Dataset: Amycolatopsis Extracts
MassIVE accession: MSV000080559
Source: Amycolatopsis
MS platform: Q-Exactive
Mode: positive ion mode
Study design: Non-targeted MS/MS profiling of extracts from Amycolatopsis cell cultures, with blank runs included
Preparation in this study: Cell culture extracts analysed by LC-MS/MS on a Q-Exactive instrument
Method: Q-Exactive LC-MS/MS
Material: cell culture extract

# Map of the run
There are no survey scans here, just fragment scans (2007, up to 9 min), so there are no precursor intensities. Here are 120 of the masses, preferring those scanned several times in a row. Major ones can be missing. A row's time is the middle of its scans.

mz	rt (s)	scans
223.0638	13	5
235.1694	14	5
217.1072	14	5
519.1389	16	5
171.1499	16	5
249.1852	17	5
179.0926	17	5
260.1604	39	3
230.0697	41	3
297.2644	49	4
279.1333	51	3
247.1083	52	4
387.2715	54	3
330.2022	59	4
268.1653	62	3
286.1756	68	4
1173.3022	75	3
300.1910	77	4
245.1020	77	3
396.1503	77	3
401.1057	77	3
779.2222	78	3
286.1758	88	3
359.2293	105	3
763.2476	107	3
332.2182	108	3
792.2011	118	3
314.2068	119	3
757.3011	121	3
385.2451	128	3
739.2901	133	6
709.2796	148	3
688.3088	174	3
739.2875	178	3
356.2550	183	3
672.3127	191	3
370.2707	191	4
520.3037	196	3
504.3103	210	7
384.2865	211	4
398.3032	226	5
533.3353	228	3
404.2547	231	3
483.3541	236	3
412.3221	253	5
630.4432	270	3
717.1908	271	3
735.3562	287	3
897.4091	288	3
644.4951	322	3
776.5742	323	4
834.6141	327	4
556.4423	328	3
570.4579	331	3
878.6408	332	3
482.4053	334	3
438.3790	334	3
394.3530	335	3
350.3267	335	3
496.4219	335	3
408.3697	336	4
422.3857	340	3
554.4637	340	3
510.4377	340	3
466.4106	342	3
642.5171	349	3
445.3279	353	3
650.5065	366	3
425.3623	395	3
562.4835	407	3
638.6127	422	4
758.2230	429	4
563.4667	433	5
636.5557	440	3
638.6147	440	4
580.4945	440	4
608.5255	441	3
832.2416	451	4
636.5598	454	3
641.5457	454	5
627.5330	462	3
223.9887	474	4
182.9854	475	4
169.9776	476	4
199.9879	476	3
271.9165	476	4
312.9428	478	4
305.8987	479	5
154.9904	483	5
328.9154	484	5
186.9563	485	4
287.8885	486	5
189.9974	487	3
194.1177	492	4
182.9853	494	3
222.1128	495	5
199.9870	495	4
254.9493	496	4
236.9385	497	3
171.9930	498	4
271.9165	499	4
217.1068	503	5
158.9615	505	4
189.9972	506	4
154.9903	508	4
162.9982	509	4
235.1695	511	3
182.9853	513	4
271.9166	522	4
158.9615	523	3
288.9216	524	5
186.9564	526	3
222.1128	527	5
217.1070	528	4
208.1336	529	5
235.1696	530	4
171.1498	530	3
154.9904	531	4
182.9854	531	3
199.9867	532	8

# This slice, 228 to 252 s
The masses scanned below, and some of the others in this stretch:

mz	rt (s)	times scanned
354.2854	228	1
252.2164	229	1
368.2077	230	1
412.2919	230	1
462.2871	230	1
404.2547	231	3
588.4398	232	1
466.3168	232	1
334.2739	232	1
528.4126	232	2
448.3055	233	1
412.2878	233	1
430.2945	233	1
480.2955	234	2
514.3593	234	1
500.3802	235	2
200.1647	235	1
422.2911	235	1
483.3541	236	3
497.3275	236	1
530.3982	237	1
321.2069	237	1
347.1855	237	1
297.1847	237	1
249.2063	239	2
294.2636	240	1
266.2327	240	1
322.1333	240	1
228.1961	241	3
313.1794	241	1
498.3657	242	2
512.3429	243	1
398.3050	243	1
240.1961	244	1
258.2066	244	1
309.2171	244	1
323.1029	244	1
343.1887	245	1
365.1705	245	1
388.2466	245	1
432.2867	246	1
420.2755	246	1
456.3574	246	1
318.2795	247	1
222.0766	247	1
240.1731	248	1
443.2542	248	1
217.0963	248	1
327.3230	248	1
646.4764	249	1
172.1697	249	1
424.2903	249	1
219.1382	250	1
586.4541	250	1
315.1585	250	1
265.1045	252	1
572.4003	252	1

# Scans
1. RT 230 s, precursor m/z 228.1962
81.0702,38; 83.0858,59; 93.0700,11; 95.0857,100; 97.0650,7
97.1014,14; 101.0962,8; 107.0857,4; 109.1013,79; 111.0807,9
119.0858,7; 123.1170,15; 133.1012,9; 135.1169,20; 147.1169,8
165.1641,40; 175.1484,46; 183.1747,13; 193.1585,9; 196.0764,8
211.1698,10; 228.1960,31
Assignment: Fragments: 109.1013 C8H13+, 95.0857 C7H11+. The ion is C13H26NO2+. Estimated probability 1.00.

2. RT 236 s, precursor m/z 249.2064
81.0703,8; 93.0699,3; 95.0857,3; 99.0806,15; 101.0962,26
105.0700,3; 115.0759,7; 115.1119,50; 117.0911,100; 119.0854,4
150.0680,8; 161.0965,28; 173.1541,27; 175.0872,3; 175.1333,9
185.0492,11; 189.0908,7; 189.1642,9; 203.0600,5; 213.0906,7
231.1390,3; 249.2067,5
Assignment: Assigned product ions: 173.1541 C10H21O2+, 117.0911 C6H13O2+, 115.1119 C7H15O+, 101.0962 C6H13O+. Likely formula C13H28O4 ([M+H]+, ion C13H29O4+). Estimated probability 0.97.

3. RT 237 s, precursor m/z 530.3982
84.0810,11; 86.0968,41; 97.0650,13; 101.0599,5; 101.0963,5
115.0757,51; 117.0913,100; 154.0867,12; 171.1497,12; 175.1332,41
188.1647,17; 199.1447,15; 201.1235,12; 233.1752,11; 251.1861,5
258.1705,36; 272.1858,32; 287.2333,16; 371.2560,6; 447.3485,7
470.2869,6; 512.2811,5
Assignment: Small ions: 154.0867 C8H12NO2+, 117.0913 C6H13O2+, 115.0757 C6H11O2+, 97.0650 C6H9O+, 86.0968 C5H12N+. Commonly read as 86.0968 (leucine or isoleucine immonium), though other structures fit.

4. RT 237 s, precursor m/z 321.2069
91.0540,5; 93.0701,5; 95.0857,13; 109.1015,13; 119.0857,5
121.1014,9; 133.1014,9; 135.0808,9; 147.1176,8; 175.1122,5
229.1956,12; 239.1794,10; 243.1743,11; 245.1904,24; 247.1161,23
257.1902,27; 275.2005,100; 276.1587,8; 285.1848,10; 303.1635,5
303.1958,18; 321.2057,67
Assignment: Assigned product ions: 275.2005 C18H27O2+, 257.1902 C18H25O+. Level 3: related to the [M+H]+ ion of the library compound, CC(C(=O)O)=C1CCC2(C)CCC(O)C(C)C2C1=O, with +C4H6 (+54.0470 Da). So [M+H]+ of C19H28O4. The link is tentative.

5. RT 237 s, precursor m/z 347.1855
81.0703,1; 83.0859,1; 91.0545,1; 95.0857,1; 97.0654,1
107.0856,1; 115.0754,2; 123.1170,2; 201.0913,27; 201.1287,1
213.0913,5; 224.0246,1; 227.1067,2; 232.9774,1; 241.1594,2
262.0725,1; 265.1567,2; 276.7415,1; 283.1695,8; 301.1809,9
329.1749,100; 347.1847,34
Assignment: Fragment formulas: 329.1749 C20H25O4+, 301.1809 C19H25O3+, 201.0913 C13H13O2+. The ion is C20H27O5+. Estimated probability 1.00.

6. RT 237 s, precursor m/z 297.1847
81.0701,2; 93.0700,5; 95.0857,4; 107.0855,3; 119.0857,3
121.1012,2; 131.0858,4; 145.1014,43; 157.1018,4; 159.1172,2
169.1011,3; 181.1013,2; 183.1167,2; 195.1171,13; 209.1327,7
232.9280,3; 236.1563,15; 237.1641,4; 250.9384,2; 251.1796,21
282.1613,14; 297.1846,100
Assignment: Assigned product ions: 251.1796 C19H23+, 209.1327 C16H17+, 195.1171 C15H15+, 145.1014 C11H13+, 131.0858 C10H11+, 93.0700 C7H9+. The ion is C20H25O2+. Estimated probability 1.00.

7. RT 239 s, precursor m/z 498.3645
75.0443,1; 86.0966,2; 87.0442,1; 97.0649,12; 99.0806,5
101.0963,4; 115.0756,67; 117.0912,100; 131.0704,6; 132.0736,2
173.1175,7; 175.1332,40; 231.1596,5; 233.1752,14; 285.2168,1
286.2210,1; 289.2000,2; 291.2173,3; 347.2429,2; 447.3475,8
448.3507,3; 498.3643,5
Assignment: Likely formula C24H48O9 ([M+NH4]+, ion C24H52NO9+). Estimated probability 0.91.

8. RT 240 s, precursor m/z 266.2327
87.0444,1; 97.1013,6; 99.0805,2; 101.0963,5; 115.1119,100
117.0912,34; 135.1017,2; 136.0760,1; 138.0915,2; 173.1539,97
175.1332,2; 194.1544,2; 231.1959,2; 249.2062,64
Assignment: Appears at about the same time as scan 2, and the two masses fit one molecule, C13H28O4, as [M+H]+ there and [M+NH4]+ here. Neutral losses: NH3 to 249.2062. [M+NH4]+ of C13H28O4, probably Tri(propylene glycol) butyl ether, CCCCOCC(C)OCC(C)OCC(C)O. Estimated probability 0.71.
Structure candidates for C13H28O4 [M+NH4]+, most likely first: Tri(propylene glycol) butyl ether, CCCCOCC(C)OCC(C)OCC(C)O 0.71; 3-[3-(3-butoxypropoxy)propoxy]propan-1-ol, CCCCOCCCOCCCOCCCO 0.08; something else 0.21

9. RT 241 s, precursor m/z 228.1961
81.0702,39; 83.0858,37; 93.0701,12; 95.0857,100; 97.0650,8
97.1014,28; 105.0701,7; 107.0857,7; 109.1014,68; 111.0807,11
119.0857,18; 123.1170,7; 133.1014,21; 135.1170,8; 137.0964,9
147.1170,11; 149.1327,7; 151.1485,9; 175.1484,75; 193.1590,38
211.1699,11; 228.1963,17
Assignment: Assigned product ions: 193.1590 C13H21O+, 175.1484 C13H19+, 109.1014 C8H13+, 95.0857 C7H11+, 83.0858 C6H11+, 81.0702 C6H9+. The ion is C13H26NO2+. Estimated probability 1.00.

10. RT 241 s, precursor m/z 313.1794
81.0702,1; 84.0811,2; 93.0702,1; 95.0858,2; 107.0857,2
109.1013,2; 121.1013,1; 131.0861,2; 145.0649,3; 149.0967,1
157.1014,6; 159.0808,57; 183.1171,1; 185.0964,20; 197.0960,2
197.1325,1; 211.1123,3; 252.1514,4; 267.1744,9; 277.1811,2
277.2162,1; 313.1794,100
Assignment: Fragments: 267.1744 C19H23O+, 211.1123 C15H15O+, 185.0964 C13H13O+, 159.0808 C11H11O+, 157.1014 C12H13+, 145.0649 C10H9O+. The ion is C20H25O3+. Estimated probability 1.00.

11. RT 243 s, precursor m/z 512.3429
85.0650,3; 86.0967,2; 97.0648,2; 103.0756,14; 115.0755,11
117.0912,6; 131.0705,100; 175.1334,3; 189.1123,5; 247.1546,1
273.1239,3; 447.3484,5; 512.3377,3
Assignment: Assigned product ions: 131.0705 C6H11O3+, 103.0756 C5H11O2+. Best ion formula, uncertain: C24H50NO10+. Estimated probability 0.59.

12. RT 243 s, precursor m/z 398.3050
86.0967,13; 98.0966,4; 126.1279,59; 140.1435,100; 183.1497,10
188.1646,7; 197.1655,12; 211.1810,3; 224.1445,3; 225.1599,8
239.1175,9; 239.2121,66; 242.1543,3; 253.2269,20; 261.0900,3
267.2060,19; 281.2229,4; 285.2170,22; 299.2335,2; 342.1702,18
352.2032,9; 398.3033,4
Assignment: Small ions: 140.1435 C9H18N+, 126.1279 C8H16N+, 86.0967 C5H12N+.

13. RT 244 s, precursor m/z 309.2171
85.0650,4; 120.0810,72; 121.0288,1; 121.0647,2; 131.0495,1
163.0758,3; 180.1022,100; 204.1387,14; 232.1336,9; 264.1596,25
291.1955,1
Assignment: Neutral losses: C2H7N to 264.1596. Assigned product ions: 264.1596 C15H22NO3+, 180.1022 C10H14NO2+, 120.0810 C8H10N+. Likely formula C17H25NO3 ([M+NH4]+, ion C17H29N2O3+). Estimated probability 0.86.
Structure candidates for C17H25NO3 [M+NH4]+, most likely first: Phe-C8:0, CCCCCCCC(=O)NC(Cc1ccccc1)C(=O)O 0.12; methyl 2-(heptanoylamino)-3-phenylpropanoate, CCCCCCC(=O)NC(Cc1ccccc1)C(=O)OC 0.07; something else 0.81

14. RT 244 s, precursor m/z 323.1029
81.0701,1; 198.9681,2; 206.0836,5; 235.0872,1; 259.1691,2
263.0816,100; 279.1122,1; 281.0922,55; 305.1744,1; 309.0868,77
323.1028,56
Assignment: Neutral losses: C2H2O to 281.0922, C2H4O2 to 263.0816. [M+H]+ of C18H14N2O4; best candidate, uncertain: COC(=O)c1cc2c([nH]c3ccccc32)c(-c2ccc(CO)o2)n1. Estimated probability 0.64.
Structure candidates for C18H14N2O4 [M+H]+, most likely first: COC(=O)c1cc2c([nH]c3ccccc32)c(-c2ccc(CO)o2)n1 0.64; something else 0.36

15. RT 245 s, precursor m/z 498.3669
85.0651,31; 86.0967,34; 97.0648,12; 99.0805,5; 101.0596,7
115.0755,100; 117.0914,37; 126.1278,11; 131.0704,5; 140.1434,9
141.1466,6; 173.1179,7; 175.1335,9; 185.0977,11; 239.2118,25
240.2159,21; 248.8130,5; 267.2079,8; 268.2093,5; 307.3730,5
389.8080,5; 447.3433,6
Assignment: Best ion formula, uncertain: C24H52NO9+. A better scan would help confirm this. Estimated probability 0.80.

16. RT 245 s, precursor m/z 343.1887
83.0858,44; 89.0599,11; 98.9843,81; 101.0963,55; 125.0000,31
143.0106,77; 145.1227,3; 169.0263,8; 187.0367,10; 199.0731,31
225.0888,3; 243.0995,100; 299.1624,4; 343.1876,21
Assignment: Likely formula C14H31O7P ([M+H]+, ion C14H32O7P+). Estimated probability 0.99.
Structure candidates for C14H31O7P [M+H]+, most likely first: bis(2-butoxyethyl) 2-hydroxyethyl phosphate, CCCCOCCOP(=O)(OCCO)OCCOCCCC 0.59; CCCCOCCOCCOP(=O)(O)OCCOCCCC (in silico) 0.05; something else 0.36

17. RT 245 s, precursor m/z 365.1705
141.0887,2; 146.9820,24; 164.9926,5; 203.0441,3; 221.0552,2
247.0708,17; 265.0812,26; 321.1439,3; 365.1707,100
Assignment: Comes out with scan 16, and together they fit one molecule, C14H31O7P, as [M+H]+ there and [M+Na]+ here. Assigned product ions: 265.0812 C8H19NaO6P+, 146.9820 C2H5NaO4P+. [M+Na]+ of C14H31O7P, probably bis(2-butoxyethyl) 2-hydroxyethyl phosphate, CCCCOCCOP(=O)(OCCO)OCCOCCCC. Estimated probability 0.74.
Structure candidates for C14H31O7P [M+Na]+, most likely first: bis(2-butoxyethyl) 2-hydroxyethyl phosphate, CCCCOCCOP(=O)(OCCO)OCCOCCCC 0.74; something else 0.26

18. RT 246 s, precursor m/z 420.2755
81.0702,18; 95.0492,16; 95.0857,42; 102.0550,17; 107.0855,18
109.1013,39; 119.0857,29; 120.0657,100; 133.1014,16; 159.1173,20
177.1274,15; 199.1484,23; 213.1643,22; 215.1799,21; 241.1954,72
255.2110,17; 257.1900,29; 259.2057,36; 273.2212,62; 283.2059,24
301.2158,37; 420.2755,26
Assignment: Fragments: 241.1954 C18H25+, 120.0657 C4H10NO3+. Likely formula C24H37NO5 ([M+H]+, ion C24H38NO5+). Estimated probability 0.72.

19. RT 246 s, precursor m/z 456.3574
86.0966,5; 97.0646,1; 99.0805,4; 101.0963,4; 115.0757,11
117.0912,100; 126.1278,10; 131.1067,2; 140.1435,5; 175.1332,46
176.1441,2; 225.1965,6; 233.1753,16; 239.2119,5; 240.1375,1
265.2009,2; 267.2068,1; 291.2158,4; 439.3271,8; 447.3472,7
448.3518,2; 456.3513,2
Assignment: Small ions: 126.1278 C8H16N+, 115.0757 C6H11O2+, 86.0966 C5H12N+.

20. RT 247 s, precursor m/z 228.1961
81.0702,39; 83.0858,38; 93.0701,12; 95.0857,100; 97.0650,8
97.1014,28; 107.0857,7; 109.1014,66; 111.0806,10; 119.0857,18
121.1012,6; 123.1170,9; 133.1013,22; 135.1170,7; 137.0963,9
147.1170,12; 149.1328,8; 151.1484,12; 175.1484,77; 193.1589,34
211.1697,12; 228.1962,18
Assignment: Assigned ions: 175.1484 C13H19+, 109.1014 C8H13+, 95.0857 C7H11+. The ion is C13H26NO2+. Estimated probability 1.00.

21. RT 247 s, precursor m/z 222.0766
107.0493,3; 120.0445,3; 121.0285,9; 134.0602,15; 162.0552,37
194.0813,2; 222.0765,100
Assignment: Assigned product ions: 162.0552 C9H8NO2+, 134.0602 C8H8NO+. Likely formula C11H11NO4 ([M+H]+, ion C11H12NO4+). Estimated probability 0.97.
Structure candidates for C11H11NO4 [M+H]+, most likely first: methyl-2-(2'-hydroxyphenyl)-2-oxazoline-, COC(=O)C1COC(c2ccccc2O)=N1 0.21; COC(=O)C1COC(c2ccc(O)cc2)=N1 0.11; something else 0.68

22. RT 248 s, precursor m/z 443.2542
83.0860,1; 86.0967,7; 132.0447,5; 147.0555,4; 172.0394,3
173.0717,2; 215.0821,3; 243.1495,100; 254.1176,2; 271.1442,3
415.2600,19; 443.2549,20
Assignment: Neutral losses: CO to 415.2600. Tentative formulas, best first: C25H35N2O5+ 0.53. The first would be C25H34N2O5 as [M+H]+. Under C25H35N2O5+: fragment formulas: 415.2600 C24H35N2O4+, 243.1495 C15H19N2O+.

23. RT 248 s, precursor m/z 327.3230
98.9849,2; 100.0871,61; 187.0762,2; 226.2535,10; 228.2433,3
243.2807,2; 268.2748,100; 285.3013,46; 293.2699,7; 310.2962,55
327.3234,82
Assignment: Assigned ions: 310.2962 C17H36N5+, 268.2748 C16H34N3+, 100.0871 C4H10N3+. Likely formula C17H38N6 ([M+H]+, ion C17H39N6+). Estimated probability 0.99. Likely class: Organonitrogen compounds.
Structure candidates for C17H38N6 [M+H]+, most likely first: 1-[3-(diaminomethylideneamino)propyl]-1-dodecylguanidine, CCCCCCCCCCCCN(CCCN=C(N)N)C(=N)N 0.09; N=C(N)NCCCCCCCCCCCCCCCN=C(N)N (in silico) 0.04; something else 0.87

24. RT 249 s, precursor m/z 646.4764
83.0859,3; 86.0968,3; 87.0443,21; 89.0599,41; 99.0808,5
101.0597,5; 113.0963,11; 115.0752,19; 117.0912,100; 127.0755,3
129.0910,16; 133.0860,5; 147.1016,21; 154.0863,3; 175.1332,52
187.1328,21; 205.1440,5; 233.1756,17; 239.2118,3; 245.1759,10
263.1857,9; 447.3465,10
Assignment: Small ions: 89.0599 C4H9O2+, 87.0443 C4H7O2+. Commonly read as 89.0599 (polyethylene glycol unit), though other structures fit.

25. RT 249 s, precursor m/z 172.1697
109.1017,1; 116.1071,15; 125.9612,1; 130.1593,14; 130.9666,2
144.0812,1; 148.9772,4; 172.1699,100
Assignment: Assigned product ions: 130.1593 C8H20N+, 116.1071 C6H14NO+, 109.1017 C8H13+. Likely formula C10H21NO ([M+H]+, ion C10H22NO+). Estimated probability 0.97.
Structure candidates for C10H21NO [M+H]+, most likely first: N,N-Dibutylacetamide, CCCCN(CCCC)C(C)=O 0.17; something else 0.83

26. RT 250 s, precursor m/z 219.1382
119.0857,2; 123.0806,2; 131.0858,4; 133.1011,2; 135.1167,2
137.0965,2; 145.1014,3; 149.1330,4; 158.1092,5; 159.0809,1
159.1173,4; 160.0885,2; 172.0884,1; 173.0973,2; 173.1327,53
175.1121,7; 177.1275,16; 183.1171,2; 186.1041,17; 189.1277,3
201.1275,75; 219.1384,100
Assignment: Fragments: 201.1275 C14H17O+, 173.1327 C13H17+. The ion is C14H19O2+. Estimated probability 1.00. Likely class: Indanes.

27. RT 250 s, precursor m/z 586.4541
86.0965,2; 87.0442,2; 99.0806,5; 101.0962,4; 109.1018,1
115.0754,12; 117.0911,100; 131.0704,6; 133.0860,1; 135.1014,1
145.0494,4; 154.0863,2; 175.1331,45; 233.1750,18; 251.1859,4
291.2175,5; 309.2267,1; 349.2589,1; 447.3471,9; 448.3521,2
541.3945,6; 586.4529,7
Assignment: Fragments: 175.1331 C9H19O3+, 117.0911 C6H13O2+. Likely formula C29H60O10 ([M+NH4]+, ion C29H64NO10+). Estimated probability 0.85. Likely class: Organooxygen compounds.
Structure candidates for C29H60O10 [M+NH4]+, most likely first: CCOCC(C)OCC(C)OCC(C)OCC(C)OCC(C)OCC(C)OCC(C)OCC(C)OCC(C)O 0.35; CCOC(C)COC(C)COC(C)COC(C)COC(C)COC(C)COC(C)COC(C)COC(C)CO 0.27; something else 0.38

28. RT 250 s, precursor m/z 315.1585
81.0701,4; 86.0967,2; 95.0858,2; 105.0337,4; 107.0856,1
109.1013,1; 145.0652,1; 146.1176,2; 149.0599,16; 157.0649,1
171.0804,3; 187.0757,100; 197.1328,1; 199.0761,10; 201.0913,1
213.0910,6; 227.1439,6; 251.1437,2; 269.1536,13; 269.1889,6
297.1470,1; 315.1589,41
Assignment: Assigned ions: 269.1536 C18H21O2+, 187.0757 C12H11O2+, 149.0599 C9H9O2+. The ion is C19H23O4+. Estimated probability 1.00.

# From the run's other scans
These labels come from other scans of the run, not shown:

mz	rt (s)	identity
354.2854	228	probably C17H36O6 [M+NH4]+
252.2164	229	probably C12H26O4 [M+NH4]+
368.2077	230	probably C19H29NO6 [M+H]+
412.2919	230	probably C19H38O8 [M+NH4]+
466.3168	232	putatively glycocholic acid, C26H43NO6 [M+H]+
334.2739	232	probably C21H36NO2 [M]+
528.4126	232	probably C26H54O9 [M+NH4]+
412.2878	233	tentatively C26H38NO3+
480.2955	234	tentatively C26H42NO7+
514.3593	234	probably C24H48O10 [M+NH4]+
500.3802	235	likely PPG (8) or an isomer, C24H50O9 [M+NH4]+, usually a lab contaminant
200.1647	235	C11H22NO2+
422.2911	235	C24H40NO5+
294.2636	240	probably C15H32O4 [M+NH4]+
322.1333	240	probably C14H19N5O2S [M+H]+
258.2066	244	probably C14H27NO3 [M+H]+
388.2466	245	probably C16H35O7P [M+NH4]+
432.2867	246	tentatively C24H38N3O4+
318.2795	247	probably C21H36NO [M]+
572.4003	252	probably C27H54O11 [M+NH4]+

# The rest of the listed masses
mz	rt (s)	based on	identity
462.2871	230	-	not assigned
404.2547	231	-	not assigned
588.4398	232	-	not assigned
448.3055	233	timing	probably [M+H-H2O]+ of the molecule that gives 466.3168 (putatively glycocholic acid)
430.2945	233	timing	probably [M+H-2H2O]+ of the molecule that gives 466.3168 (putatively glycocholic acid)
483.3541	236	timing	probably [M+H]+ of the molecule that gives 500.3802 (likely PPG (8) or an isomer), usually a lab contaminant
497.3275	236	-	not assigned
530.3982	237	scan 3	not assigned
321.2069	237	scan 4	probably C19H28O4 [M+H]+
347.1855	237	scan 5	C20H27O5+
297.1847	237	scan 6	C20H25O2+
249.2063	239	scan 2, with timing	probably [M+H]+ of the molecule that gives 266.2327 (likely Tri(propylene glycol) butyl ether), usually a lab contaminant
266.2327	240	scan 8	likely Tri(propylene glycol) butyl ether, C13H28O4 [M+NH4]+, usually a lab contaminant
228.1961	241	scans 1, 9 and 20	C13H26NO2+
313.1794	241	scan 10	C20H25O3+
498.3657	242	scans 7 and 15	probably C24H48O9 [M+NH4]+
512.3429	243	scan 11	tentatively C24H50NO10+
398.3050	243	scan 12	not assigned
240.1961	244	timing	probably [M+H-H2O]+ of the molecule that gives 258.2066 (C14H27NO3)
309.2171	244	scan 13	probably C17H25NO3 [M+NH4]+
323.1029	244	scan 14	tentatively COC(=O)c1cc2c([nH]c3ccccc32)c(-c2ccc(CO)o2)n1, C18H14N2O4 [M+H]+
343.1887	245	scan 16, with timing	probably [M+H]+ of the molecule that gives 365.1705 (likely bis(2-butoxyethyl) 2-hydroxyethyl phosphate), usually a lab contaminant
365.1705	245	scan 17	likely bis(2-butoxyethyl) 2-hydroxyethyl phosphate, C14H31O7P [M+Na]+, usually a lab contaminant
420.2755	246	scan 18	probably C24H37NO5 [M+H]+
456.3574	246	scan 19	not assigned
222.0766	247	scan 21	probably C11H11NO4 [M+H]+
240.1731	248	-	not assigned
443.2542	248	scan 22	not assigned
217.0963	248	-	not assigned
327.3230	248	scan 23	probably C17H38N6 [M+H]+
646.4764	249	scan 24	not assigned
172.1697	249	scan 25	probably C10H21NO [M+H]+
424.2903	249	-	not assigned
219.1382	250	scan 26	C14H19O2+
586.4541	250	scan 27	probably C29H60O10 [M+NH4]+
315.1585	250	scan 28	C19H23O4+
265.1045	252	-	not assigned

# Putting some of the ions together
- At 232 s, 3 masses probably come from one molecule, putatively glycocholic acid (C26H43NO6): 466.3168 [M+H]+, 448.3055 [M+H-H2O]+ and 430.2945 [M+H-2H2O]+.
- At 235 s, 2 masses probably come from one molecule, likely PPG (8) or an isomer (C24H50O9), usually a lab contaminant: 500.3802 [M+NH4]+ and 483.3541 [M+H]+.
- At 240 s, 2 masses probably come from one molecule, likely Tri(propylene glycol) butyl ether (C13H28O4), usually a lab contaminant: 266.2327 [M+NH4]+ and 249.2063 [M+H]+.
- At 244 s, 2 masses probably come from one molecule, C14H27NO3: 258.2066 [M+H]+ and 240.1961 [M+H-H2O]+.
- At 245 s, 2 masses probably come from one molecule, likely bis(2-butoxyethyl) 2-hydroxyethyl phosphate (C14H31O7P), usually a lab contaminant: 365.1705 [M+Na]+ and 343.1887 [M+H]+.